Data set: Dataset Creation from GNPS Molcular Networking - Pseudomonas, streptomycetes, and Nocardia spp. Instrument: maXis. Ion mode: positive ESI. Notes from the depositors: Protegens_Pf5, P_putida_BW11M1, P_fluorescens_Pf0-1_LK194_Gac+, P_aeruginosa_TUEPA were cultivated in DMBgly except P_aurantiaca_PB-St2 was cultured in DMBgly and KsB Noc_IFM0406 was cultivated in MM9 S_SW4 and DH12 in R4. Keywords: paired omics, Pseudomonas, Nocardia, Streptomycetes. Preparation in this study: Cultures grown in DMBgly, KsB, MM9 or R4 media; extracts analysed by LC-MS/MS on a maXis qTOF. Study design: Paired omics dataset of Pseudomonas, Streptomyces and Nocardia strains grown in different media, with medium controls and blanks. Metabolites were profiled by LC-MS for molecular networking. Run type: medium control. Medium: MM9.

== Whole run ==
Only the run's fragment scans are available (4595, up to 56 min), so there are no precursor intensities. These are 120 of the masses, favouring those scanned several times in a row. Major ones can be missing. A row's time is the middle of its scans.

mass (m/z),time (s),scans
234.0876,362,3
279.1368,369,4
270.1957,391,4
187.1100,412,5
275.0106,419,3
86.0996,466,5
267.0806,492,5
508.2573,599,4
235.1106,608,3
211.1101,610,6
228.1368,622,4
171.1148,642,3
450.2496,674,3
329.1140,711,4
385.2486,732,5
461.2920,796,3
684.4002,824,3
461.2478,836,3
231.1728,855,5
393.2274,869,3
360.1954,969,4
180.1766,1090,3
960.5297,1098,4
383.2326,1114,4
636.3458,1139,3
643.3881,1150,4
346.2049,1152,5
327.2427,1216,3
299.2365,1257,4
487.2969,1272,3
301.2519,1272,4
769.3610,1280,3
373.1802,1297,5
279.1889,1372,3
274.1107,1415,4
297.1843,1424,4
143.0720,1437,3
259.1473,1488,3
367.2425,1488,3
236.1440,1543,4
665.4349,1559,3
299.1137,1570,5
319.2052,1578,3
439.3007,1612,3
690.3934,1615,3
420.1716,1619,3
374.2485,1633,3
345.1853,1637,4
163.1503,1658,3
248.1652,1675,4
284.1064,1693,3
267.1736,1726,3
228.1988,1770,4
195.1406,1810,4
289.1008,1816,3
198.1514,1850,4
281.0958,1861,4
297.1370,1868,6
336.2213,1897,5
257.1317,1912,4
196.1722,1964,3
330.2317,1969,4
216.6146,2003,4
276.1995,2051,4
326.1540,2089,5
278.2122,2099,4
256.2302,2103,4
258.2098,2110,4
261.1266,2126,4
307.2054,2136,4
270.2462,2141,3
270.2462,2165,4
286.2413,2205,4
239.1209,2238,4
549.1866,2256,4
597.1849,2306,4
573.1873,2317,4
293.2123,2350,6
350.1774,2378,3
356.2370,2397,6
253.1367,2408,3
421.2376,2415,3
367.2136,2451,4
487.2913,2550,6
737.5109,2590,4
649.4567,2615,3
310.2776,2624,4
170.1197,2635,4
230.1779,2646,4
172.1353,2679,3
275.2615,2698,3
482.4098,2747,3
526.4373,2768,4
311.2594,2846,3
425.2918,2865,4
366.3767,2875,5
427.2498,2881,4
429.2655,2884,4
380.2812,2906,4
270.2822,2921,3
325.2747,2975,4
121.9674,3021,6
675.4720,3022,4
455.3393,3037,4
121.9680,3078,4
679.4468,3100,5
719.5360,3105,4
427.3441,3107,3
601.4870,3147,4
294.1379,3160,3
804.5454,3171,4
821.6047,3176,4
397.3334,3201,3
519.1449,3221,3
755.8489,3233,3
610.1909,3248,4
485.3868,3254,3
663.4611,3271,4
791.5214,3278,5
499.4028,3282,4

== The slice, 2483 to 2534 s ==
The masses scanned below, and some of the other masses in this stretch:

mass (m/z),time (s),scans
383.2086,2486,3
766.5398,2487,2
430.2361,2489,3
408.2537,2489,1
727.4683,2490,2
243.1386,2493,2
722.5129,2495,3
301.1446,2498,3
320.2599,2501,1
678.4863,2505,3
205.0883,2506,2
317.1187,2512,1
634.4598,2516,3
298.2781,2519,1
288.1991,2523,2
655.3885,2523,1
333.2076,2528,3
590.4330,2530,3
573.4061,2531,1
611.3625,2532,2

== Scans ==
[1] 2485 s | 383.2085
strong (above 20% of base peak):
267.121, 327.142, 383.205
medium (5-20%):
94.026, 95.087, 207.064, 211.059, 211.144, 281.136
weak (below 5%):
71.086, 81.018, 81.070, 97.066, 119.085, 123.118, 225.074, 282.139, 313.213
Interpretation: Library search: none. Formula: undetermined. Neutral losses: C4H8 to 327.142. Small ions: 119.085 C9H11+, 81.070 C6H9+, 71.086 C5H11+.

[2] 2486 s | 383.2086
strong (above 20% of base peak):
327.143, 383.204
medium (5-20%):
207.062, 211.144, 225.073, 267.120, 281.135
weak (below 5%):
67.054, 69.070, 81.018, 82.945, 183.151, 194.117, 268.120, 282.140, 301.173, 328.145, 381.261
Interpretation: Tentative composition C18H32NaO7+.

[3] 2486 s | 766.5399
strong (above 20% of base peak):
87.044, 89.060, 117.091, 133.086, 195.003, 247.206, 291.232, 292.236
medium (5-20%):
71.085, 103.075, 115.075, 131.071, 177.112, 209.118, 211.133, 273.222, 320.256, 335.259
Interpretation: C39H76NO13+; most likely C39H72O13 as [M+NH4]+. No structure assigned. Likely class: Phenol ethers.
Chance of each structure for C39H72O13 [M+NH4]+: CCCCCCCCCc1ccc(OCCOCCOCCOCCOCCOCCOCCOCCOCCOCCOCCOCCO)cc1: 38%; something else: 62%
Peak assignments: 71.085: C5H11+; 87.044: C4H7O2+; 89.060: C4H9O2+; 103.075: C5H11O2+; 115.075: C6H11O2+; 117.091: C6H13O2+; 131.071: C6H11O3+; 133.086: C6H13O3+; 177.112: C8H17O4+; 209.118: C12H17O3+; 211.133: C12H19O3+; 247.206: C17H27O+; 273.222: C19H29O+; 291.232: C19H31O2+; 335.259: C21H35O3+

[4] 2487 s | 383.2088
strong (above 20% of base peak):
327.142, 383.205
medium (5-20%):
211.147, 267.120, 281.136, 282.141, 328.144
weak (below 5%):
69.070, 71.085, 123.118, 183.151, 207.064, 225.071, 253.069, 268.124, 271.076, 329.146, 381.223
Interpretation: Tentatively Tributyl citrate, CCCCOC(=O)CC(O)(CC(=O)OCCCC)C(=O)OCCCC (C18H32O7, [M+Na]+).
Chance of each structure for C18H32O7 [M+Na]+: Tributyl citrate, CCCCOC(=O)CC(O)(CC(=O)OCCCC)C(=O)OCCCC: 58%; something else: 42%
Peak assignments: 69.070: C5H9+; 71.085: C5H11+; 253.069: C10H14NaO6+; 267.120: C12H20NaO5+; 281.136: C13H22NaO5+; 327.142: C14H24NaO7+; 383.205: C18H32NaO7+ (precursor)

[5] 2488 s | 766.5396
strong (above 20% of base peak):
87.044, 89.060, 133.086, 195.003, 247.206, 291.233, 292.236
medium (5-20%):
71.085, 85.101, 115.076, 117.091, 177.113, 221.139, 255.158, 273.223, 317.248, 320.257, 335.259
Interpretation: C39H76NO13+; most likely C39H72O13 as [M+NH4]+. No structure assigned.
Chance of each structure for C39H72O13 [M+NH4]+: CCCCCCCCCc1ccc(OCCOCCOCCOCCOCCOCCOCCOCCOCCOCCOCCOCCO)cc1: 38%; something else: 62%
Peak assignments: 71.085: C5H11+; 85.101: C6H13+; 87.044: C4H7O2+; 89.060: C4H9O2+; 115.076: C6H11O2+; 117.091: C6H13O2+; 133.086: C6H13O3+; 177.113: C8H17O4+; 221.139: C10H21O5+; 247.206: C17H27O+; 273.223: C19H29O+; 291.233: C19H31O2+; 317.248: C21H33O2+; 335.259: C21H35O3+

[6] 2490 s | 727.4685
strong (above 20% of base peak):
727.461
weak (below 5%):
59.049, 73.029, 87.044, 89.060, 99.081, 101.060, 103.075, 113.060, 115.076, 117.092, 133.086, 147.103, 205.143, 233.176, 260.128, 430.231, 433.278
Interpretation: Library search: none. Formula: undetermined. Small ions: 133.086 C6H13O3+, 117.092 C6H13O2+, 115.076 C6H11O2+, 113.060 C6H9O2+, 101.060 C5H9O2+, 99.081 C6H11O+, 89.060 C4H9O2+, 87.044 C4H7O2+, 73.029 C3H5O2+, 59.049 C3H7O+. Possible markers: 133.086 (polyethylene glycol unit), 89.060 (polyethylene glycol unit).

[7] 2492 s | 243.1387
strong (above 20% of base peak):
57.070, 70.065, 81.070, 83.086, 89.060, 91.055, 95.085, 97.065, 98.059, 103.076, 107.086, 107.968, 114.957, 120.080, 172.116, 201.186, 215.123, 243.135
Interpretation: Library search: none. Formula: undetermined. Small ions: 107.086 C8H11+, 97.065 C6H9O+, 91.055 C7H7+, 83.086 C6H11+, 81.070 C6H9+, 70.065 C4H8N+, 57.070 C4H9+. Possible markers: 91.055 (benzyl or tropylium), 70.065 (proline immonium).

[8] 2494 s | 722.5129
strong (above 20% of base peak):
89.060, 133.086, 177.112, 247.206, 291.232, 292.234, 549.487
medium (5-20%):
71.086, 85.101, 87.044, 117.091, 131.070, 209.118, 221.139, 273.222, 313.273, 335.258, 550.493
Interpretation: [M+NH4]+ of C37H68O12; a weak lead is CCCCCCCCCc1ccc(OCCOCCOCCOCCOCCOCCOCCOCCOCCOCCOCCO)cc1 or something close to it.
Chance of each structure for C37H68O12 [M+NH4]+: CCCCCCCCCc1ccc(OCCOCCOCCOCCOCCOCCOCCOCCOCCOCCOCCO)cc1: 26%; CCCCCCC(C)(C)c1ccc(OCCOCCOCCOCCOCCOCCOCCOCCOCCOCCOCCO)cc1: 14%; CCC(C)CCC(CC)c1ccc(OCCOCCOCCOCCOCCOCCOCCOCCOCCOCCOCCO)cc1: 3%; something else: 57%
Peak assignments: 71.086: C5H11+; 85.101: C6H13+; 87.044: C4H7O2+; 89.060: C4H9O2+; 117.091: C6H13O2+; 131.070: C6H11O3+; 133.086: C6H13O3+; 177.112: C8H17O4+; 209.118: C12H17O3+; 221.139: C10H21O5+; 247.206: C17H27O+; 273.222: C19H29O+; 291.232: C19H31O2+; 313.273: C19H37O3+; 335.258: C21H35O3+; 549.487: C35H65O4+

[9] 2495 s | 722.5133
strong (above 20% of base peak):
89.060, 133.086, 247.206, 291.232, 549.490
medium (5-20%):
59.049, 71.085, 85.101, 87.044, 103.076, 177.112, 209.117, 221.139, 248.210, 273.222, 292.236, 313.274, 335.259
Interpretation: [M+NH4]+ of C37H68O12; a weak lead is CCCCCCCCCc1ccc(OCCOCCOCCOCCOCCOCCOCCOCCOCCOCCOCCO)cc1 or something close to it.
Chance of each structure for C37H68O12 [M+NH4]+: CCCCCCCCCc1ccc(OCCOCCOCCOCCOCCOCCOCCOCCOCCOCCOCCO)cc1: 26%; CCCCCCC(C)(C)c1ccc(OCCOCCOCCOCCOCCOCCOCCOCCOCCOCCOCCO)cc1: 14%; CCC(C)CCC(CC)c1ccc(OCCOCCOCCOCCOCCOCCOCCOCCOCCOCCOCCO)cc1: 3%; something else: 57%
Peak assignments: 59.049: C3H7O+; 71.085: C5H11+; 85.101: C6H13+; 87.044: C4H7O2+; 89.060: C4H9O2+; 103.076: C5H11O2+; 133.086: C6H13O3+; 177.112: C8H17O4+; 209.117: C12H17O3+; 221.139: C10H21O5+; 247.206: C17H27O+; 273.222: C19H29O+; 291.232: C19H31O2+; 313.274: C19H37O3+; 335.259: C21H35O3+; 549.490: C35H65O4+

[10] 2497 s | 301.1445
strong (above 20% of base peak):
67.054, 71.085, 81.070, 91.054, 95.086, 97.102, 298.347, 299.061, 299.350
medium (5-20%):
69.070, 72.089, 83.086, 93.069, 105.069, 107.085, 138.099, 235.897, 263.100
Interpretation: Tentative composition C16H22NaO4+. This ion alone may not settle the call.

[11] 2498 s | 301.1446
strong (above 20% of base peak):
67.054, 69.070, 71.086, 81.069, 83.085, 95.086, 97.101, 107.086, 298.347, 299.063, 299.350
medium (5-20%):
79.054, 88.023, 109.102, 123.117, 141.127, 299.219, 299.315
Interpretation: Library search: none. Formula: undetermined. Small ions: 123.117 C9H15+, 109.102 C8H13+, 83.085 C6H11+, 79.054 C6H7+, 69.070 C5H9+, 67.054 C5H7+.

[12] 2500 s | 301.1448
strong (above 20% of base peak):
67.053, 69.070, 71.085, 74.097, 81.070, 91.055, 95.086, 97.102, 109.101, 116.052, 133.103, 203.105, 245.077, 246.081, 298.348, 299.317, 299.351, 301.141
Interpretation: Tentative composition C16H22NaO4+. This ion alone may not settle the call.

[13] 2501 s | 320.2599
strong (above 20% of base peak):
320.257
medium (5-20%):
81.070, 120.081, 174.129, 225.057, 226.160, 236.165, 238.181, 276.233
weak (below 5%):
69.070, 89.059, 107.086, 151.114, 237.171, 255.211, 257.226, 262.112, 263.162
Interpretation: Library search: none. Formula: undetermined. Small ions: 120.081 C8H10N+, 89.059 C4H9O2+, 81.070 C6H9+, 69.070 C5H9+. Possible markers: 120.081 (phenylalanine immonium), 89.059 (polyethylene glycol unit).

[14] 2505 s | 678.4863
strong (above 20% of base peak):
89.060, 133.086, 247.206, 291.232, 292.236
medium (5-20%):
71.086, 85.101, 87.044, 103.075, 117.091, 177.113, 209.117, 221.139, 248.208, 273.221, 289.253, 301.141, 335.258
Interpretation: C35H68NO11+; most likely C35H64O11 as [M+NH4]+. No structure assigned.
Chance of each structure for C35H64O11 [M+NH4]+: CCCCCCCCCc1ccc(OCCOCCOCCOCCOCCOCCOCCOCCOCCOCCO)cc1: 27%; CCCCCCC(C)(C)c1ccc(OCCOCCOCCOCCOCCOCCOCCOCCOCCOCCO)cc1: 16%; CC(C)CC(C)CC(C)c1ccc(OCCOCCOCCOCCOCCOCCOCCOCCOCCOCCO)cc1: 4%; something else: 53%
Peak assignments: 71.086: C5H11+; 85.101: C6H13+; 87.044: C4H7O2+; 89.060: C4H9O2+; 103.075: C5H11O2+; 117.091: C6H13O2+; 133.086: C6H13O3+; 177.113: C8H17O4+; 209.117: C12H17O3+; 221.139: C10H21O5+; 247.206: C17H27O+; 273.221: C19H29O+; 289.253: C20H33O+; 291.232: C19H31O2+; 335.258: C21H35O3+

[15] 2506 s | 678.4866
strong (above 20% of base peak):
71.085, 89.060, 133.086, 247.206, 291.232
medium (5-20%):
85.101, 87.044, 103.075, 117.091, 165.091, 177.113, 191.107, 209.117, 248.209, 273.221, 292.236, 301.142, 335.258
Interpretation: [M+NH4]+ of C35H64O11; a weak lead is CCCCCCCCCc1ccc(OCCOCCOCCOCCOCCOCCOCCOCCOCCOCCO)cc1 or something close to it.
Chance of each structure for C35H64O11 [M+NH4]+: CCCCCCCCCc1ccc(OCCOCCOCCOCCOCCOCCOCCOCCOCCOCCO)cc1: 27%; CCCCCCC(C)(C)c1ccc(OCCOCCOCCOCCOCCOCCOCCOCCOCCOCCO)cc1: 16%; CC(C)CC(C)CC(C)c1ccc(OCCOCCOCCOCCOCCOCCOCCOCCOCCOCCO)cc1: 4%; something else: 53%
Peak assignments: 71.085: C5H11+; 85.101: C6H13+; 87.044: C4H7O2+; 89.060: C4H9O2+; 103.075: C5H11O2+; 117.091: C6H13O2+; 133.086: C6H13O3+; 165.091: C10H13O2+; 177.113: C8H17O4+; 191.107: C12H15O2+; 209.117: C12H17O3+; 247.206: C17H27O+; 273.221: C19H29O+; 291.232: C19H31O2+; 335.258: C21H35O3+

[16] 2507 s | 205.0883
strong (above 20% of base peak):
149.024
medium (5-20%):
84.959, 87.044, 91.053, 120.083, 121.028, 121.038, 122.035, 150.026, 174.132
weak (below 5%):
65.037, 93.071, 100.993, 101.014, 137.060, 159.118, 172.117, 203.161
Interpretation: C12H13O3+; most likely C12H12O3 as [M+H]+. No structure assigned.
Peak assignments: 87.044: C4H7O2+; 91.053: C7H7+; 121.028: C7H5O2+; 149.024: C8H5O3+

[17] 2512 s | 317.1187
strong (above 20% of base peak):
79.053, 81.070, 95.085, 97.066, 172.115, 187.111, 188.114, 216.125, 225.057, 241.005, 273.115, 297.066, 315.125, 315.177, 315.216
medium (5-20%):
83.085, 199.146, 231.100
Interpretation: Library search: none. Formula: undetermined. Small ions: 97.066 C6H9O+, 81.070 C6H9+.

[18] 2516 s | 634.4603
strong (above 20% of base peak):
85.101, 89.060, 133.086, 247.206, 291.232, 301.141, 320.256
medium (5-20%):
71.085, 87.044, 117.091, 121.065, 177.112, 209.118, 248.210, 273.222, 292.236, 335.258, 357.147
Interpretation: Tentatively Nonoxynol-9, CCCCCCCCCc1ccc(OCCOCCOCCOCCOCCOCCOCCOCCOCCO)cc1 (C33H60O10, [M+NH4]+). Likely class: Phenol ethers.
Chance of each structure for C33H60O10 [M+NH4]+: Nonoxynol-9, CCCCCCCCCc1ccc(OCCOCCOCCOCCOCCOCCOCCOCCOCCO)cc1: 51%; CCC(C)CCC(CC)c1ccc(OCCOCCOCCOCCOCCOCCOCCOCCOCCO)cc1: 7%; CCC(C)CC(C)(CC)c1ccc(OCCOCCOCCOCCOCCOCCOCCOCCOCCO)cc1: 6%; CCCCCCC(C)(C)c1ccc(OCCOCCOCCOCCOCCOCCOCCOCCOCCO)cc1: 5%; something else: 31%
Peak assignments: 71.085: C5H11+; 85.101: C6H13+; 87.044: C4H7O2+; 89.060: C4H9O2+; 117.091: C6H13O2+; 121.065: C8H9O+; 133.086: C6H13O3+; 177.112: C8H17O4+; 209.118: C12H17O3+; 247.206: C17H27O+; 273.222: C19H29O+; 291.232: C19H31O2+; 335.258: C21H35O3+

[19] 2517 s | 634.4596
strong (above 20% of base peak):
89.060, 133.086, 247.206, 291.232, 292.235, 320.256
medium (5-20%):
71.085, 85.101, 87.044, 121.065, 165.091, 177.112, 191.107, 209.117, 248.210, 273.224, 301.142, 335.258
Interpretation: Tentatively Nonoxynol-9, CCCCCCCCCc1ccc(OCCOCCOCCOCCOCCOCCOCCOCCOCCO)cc1 (C33H60O10, [M+NH4]+). Likely class: Phenol ethers.
Chance of each structure for C33H60O10 [M+NH4]+: Nonoxynol-9, CCCCCCCCCc1ccc(OCCOCCOCCOCCOCCOCCOCCOCCOCCO)cc1: 51%; CCC(C)CCC(CC)c1ccc(OCCOCCOCCOCCOCCOCCOCCOCCOCCO)cc1: 7%; CCC(C)CC(C)(CC)c1ccc(OCCOCCOCCOCCOCCOCCOCCOCCOCCO)cc1: 6%; CCCCCCC(C)(C)c1ccc(OCCOCCOCCOCCOCCOCCOCCOCCOCCO)cc1: 5%; something else: 31%
Peak assignments: 71.085: C5H11+; 85.101: C6H13+; 87.044: C4H7O2+; 89.060: C4H9O2+; 121.065: C8H9O+; 133.086: C6H13O3+; 165.091: C10H13O2+; 177.112: C8H17O4+; 191.107: C12H15O2+; 209.117: C12H17O3+; 247.206: C17H27O+; 291.232: C19H31O2+; 335.258: C21H35O3+

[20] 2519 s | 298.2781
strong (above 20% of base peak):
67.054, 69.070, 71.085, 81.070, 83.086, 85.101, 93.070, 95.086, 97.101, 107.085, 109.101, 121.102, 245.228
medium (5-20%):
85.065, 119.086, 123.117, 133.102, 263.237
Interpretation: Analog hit: FA 18:2 | [M+H]+ | delta +17.0265 | +H3N. (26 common, 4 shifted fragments) That gives C18H36NO2+. Probably ammonia added, most simply the ammonium adduct of the same compound; the site is not known. The formula is firmer than the structure.
Peak assignments: 67.054: C5H7+; 69.070: C5H9+; 71.085: C5H11+; 81.070: C6H9+; 83.086: C6H11+; 85.065: C5H9O+; 93.070: C7H9+; 95.086: C7H11+; 97.101: C7H13+; 107.085: C8H11+; 109.101: C8H13+; 119.086: C9H11+; 121.102: C9H13+; 123.117: C9H15+; 133.102: C10H13+

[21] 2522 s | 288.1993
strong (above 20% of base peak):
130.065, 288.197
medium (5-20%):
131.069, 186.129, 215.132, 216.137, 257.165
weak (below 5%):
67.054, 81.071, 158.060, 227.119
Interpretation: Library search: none. Ranked ion formulas (unconfirmed): C18H26NO2+, score 0.44.

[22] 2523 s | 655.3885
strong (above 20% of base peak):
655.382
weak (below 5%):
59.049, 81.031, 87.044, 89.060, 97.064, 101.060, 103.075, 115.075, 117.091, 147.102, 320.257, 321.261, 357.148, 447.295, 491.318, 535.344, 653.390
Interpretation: Tentative composition C36H56NaO9+.
Peak assignments: 59.049: C3H7O+; 81.031: C3H6NaO+; 87.044: C4H7O2+; 97.064: C6H9O+; 101.060: C5H9O2+; 103.075: C5H11O2+; 115.075: C6H11O2+; 117.091: C6H13O2+; 147.102: C7H15O3+; 535.344: C34H47O5+; 655.382: C36H56NaO9+ (precursor)

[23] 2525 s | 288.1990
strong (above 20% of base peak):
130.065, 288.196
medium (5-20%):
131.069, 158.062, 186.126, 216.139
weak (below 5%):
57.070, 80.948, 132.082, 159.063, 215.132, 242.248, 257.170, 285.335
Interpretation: Ion formula C18H26NO2+; adduct and structure open.
Peak assignments: 130.065: C9H8N+; 216.139: C14H18NO+; 288.196: C18H26NO2+ (precursor)

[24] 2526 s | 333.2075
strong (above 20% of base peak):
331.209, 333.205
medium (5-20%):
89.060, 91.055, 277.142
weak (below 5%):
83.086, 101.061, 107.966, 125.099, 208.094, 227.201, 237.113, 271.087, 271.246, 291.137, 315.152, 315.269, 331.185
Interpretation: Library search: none. Formula: undetermined. Neutral losses: C4H8 to 277.142. Small ions: 91.055 C7H7+, 89.060 C4H9O2+, 83.086 C6H11+. Possible markers: 91.055 (benzyl or tropylium), 89.060 (polyethylene glycol unit).

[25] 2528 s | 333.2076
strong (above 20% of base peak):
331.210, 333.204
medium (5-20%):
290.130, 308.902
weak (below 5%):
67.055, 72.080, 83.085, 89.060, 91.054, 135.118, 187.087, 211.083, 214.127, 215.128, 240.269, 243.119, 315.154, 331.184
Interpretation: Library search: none. Formula: undetermined. Small ions: 89.060 C4H9O2+, 83.085 C6H11+, 72.080 C4H10N+.

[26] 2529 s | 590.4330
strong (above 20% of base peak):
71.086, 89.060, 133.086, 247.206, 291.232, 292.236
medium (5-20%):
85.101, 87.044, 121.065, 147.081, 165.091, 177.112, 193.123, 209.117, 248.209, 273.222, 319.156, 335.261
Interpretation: [M+NH4]+ of C31H56O9; a weak lead is CCCCCCCCCc1ccc(OCCOCCOCCOCCOCCOCCOCCOCCO)cc1 or something close to it. Likely class: Phenol ethers.
Chance of each structure for C31H56O9 [M+NH4]+: CCCCCCCCCc1ccc(OCCOCCOCCOCCOCCOCCOCCOCCO)cc1: 30%; CCCCCCC(C)(C)c1ccc(OCCOCCOCCOCCOCCOCCOCCOCCO)cc1: 20%; something else: 50%
Peak assignments: 71.086: C5H11+; 85.101: C6H13+; 87.044: C4H7O2+; 121.065: C8H9O+; 147.081: C10H11O+; 165.091: C10H13O2+; 193.123: C12H17O2+; 209.117: C12H17O3+; 247.206: C17H27O+; 273.222: C19H29O+; 291.232: C19H31O2+

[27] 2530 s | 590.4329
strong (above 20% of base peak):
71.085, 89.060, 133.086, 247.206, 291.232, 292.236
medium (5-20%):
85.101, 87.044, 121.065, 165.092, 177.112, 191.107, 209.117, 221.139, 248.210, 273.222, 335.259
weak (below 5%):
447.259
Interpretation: [M+NH4]+ of C31H56O9; a weak lead is CCCCCCCCCc1ccc(OCCOCCOCCOCCOCCOCCOCCOCCO)cc1 or something close to it. Likely class: Phenol ethers.
Chance of each structure for C31H56O9 [M+NH4]+: CCCCCCCCCc1ccc(OCCOCCOCCOCCOCCOCCOCCOCCO)cc1: 30%; CCCCCCC(C)(C)c1ccc(OCCOCCOCCOCCOCCOCCOCCOCCO)cc1: 20%; something else: 50%
Peak assignments: 71.085: C5H11+; 85.101: C6H13+; 87.044: C4H7O2+; 121.065: C8H9O+; 165.092: C10H13O2+; 191.107: C12H15O2+; 209.117: C12H17O3+; 247.206: C17H27O+; 273.222: C19H29O+; 291.232: C19H31O2+; 447.259: C22H39O9+

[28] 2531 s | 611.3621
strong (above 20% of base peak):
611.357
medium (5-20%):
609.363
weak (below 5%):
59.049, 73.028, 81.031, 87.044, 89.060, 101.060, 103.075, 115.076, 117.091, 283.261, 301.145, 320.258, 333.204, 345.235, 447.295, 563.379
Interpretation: Appears at about the same time as scan 26, and the two masses fit one molecule, C31H56O9, as [M+NH4]+ there and [M+K]+ here. That would make the ion C31H56KO9+.

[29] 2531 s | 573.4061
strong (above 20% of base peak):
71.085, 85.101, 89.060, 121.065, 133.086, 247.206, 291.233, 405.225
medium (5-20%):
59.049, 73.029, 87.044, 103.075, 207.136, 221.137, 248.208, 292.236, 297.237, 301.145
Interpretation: Appears at about the same time as scan 26, and together they fit one molecule, C31H56O9, as [M+NH4]+ there and [M+H]+ here. [M+H]+ of C31H56O9; a weak lead is CCCCCCCCCc1ccc(OCCOCCOCCOCCOCCOCCOCCOCCO)cc1 or something close to it.
Chance of each structure for C31H56O9 [M+H]+: CCCCCCCCCc1ccc(OCCOCCOCCOCCOCCOCCOCCOCCO)cc1: 36%; CCCCCCC(C)(C)c1ccc(OCCOCCOCCOCCOCCOCCOCCOCCO)cc1: 4%; CCCCC(CCCC)c1ccc(OCCOCCOCCOCCOCCOCCOCCOCCO)cc1: 3%; something else: 57%
Peak assignments: 59.049: C3H7O+; 71.085: C5H11+; 73.029: C3H5O2+; 85.101: C6H13+; 87.044: C4H7O2+; 103.075: C5H11O2+; 121.065: C8H9O+; 247.206: C17H27O+; 291.233: C19H31O2+

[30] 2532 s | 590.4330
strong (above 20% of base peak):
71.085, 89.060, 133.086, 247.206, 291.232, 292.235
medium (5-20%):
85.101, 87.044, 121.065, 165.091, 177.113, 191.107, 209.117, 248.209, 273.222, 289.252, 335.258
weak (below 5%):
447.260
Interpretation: [M+NH4]+ of C31H56O9; a weak lead is CCCCCCCCCc1ccc(OCCOCCOCCOCCOCCOCCOCCOCCO)cc1 or something close to it. Likely class: Phenol ethers.
Chance of each structure for C31H56O9 [M+NH4]+: CCCCCCCCCc1ccc(OCCOCCOCCOCCOCCOCCOCCOCCO)cc1: 30%; CCCCCCC(C)(C)c1ccc(OCCOCCOCCOCCOCCOCCOCCOCCO)cc1: 20%; something else: 50%
Peak assignments: 71.085: C5H11+; 85.101: C6H13+; 87.044: C4H7O2+; 121.065: C8H9O+; 165.091: C10H13O2+; 191.107: C12H15O2+; 209.117: C12H17O3+; 247.206: C17H27O+; 273.222: C19H29O+; 289.252: C20H33O+; 291.232: C19H31O2+; 447.260: C22H39O9+

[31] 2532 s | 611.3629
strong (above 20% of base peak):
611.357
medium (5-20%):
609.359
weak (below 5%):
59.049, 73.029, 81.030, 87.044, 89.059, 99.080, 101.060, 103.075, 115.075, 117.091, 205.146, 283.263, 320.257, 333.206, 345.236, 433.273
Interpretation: Appears at about the same time as scan 26, and the two masses fit one molecule, C31H56O9, as [M+NH4]+ there and [M+K]+ here. The ion is then C31H56KO9+.
Peak assignments: 59.049: C3H7O+; 73.029: C3H5O2+; 87.044: C4H7O2+; 99.080: C6H11O+; 101.060: C5H9O2+; 103.075: C5H11O2+; 115.075: C6H11O2+; 117.091: C6H13O2+; 283.263: C18H35O2+; 333.206: C20H29O4+; 433.273: C24H42KO4+; 611.357: C31H56KO9+ (precursor)

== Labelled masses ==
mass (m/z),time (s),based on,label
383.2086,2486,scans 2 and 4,"tentatively Tributyl citrate, C18H32O7 [M+Na]+, usually a lab contaminant"
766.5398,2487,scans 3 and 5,"probably C39H72O13 [M+NH4]+, in a PEG-type series, so probably a contaminant"
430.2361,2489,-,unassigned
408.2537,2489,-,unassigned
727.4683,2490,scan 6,unassigned
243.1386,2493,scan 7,unassigned
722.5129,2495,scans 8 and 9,"tentatively CCCCCCCCCc1ccc(OCCOCCOCCOCCOCCOCCOCCOCCOCCOCCOCCO)cc1 or an isomer, C37H68O12 [M+NH4]+, usually a lab contaminant"
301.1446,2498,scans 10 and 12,tentatively C16H22NaO4+
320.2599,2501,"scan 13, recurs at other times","unassigned (perhaps background, or a peak's tail)"
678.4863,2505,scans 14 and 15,"tentatively CCCCCCCCCc1ccc(OCCOCCOCCOCCOCCOCCOCCOCCOCCOCCO)cc1 or an isomer, C35H64O11 [M+NH4]+, usually a lab contaminant"
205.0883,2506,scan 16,probably C12H12O3 [M+H]+
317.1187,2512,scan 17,unassigned
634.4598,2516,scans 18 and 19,"tentatively Nonoxynol-9, C33H60O10 [M+NH4]+, usually a lab contaminant"
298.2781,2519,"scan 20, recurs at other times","C18H36NO2+ (perhaps background, or a peak's tail)"
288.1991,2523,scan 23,C18H26NO2+
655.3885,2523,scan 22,tentatively C36H56NaO9+
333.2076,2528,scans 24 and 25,unassigned
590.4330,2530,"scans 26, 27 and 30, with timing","probably [M+NH4]+ of the molecule that gives 573.4061 (tentatively CCCCCCCCCc1ccc(OCCOCCOCCOCCOCCOCCOCCOCCO)cc1 or an isomer), usually a lab contaminant"
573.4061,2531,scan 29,"tentatively CCCCCCCCCc1ccc(OCCOCCOCCOCCOCCOCCOCCOCCO)cc1 or an isomer, C31H56O9 [M+H]+, usually a lab contaminant"
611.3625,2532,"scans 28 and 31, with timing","probably [M+K]+ of the molecule that gives 573.4061 (tentatively CCCCCCCCCc1ccc(OCCOCCOCCOCCOCCOCCOCCOCCO)cc1 or an isomer), usually a lab contaminant"

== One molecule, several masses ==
- At 2531 s, 3 masses probably come from one molecule, tentatively CCCCCCCCCc1ccc(OCCOCCOCCOCCOCCOCCOCCOCCO)cc1 or an isomer (C31H56O9), usually a lab contaminant: 573.4061 [M+H]+, 590.4330 [M+NH4]+ and 611.3625 [M+K]+.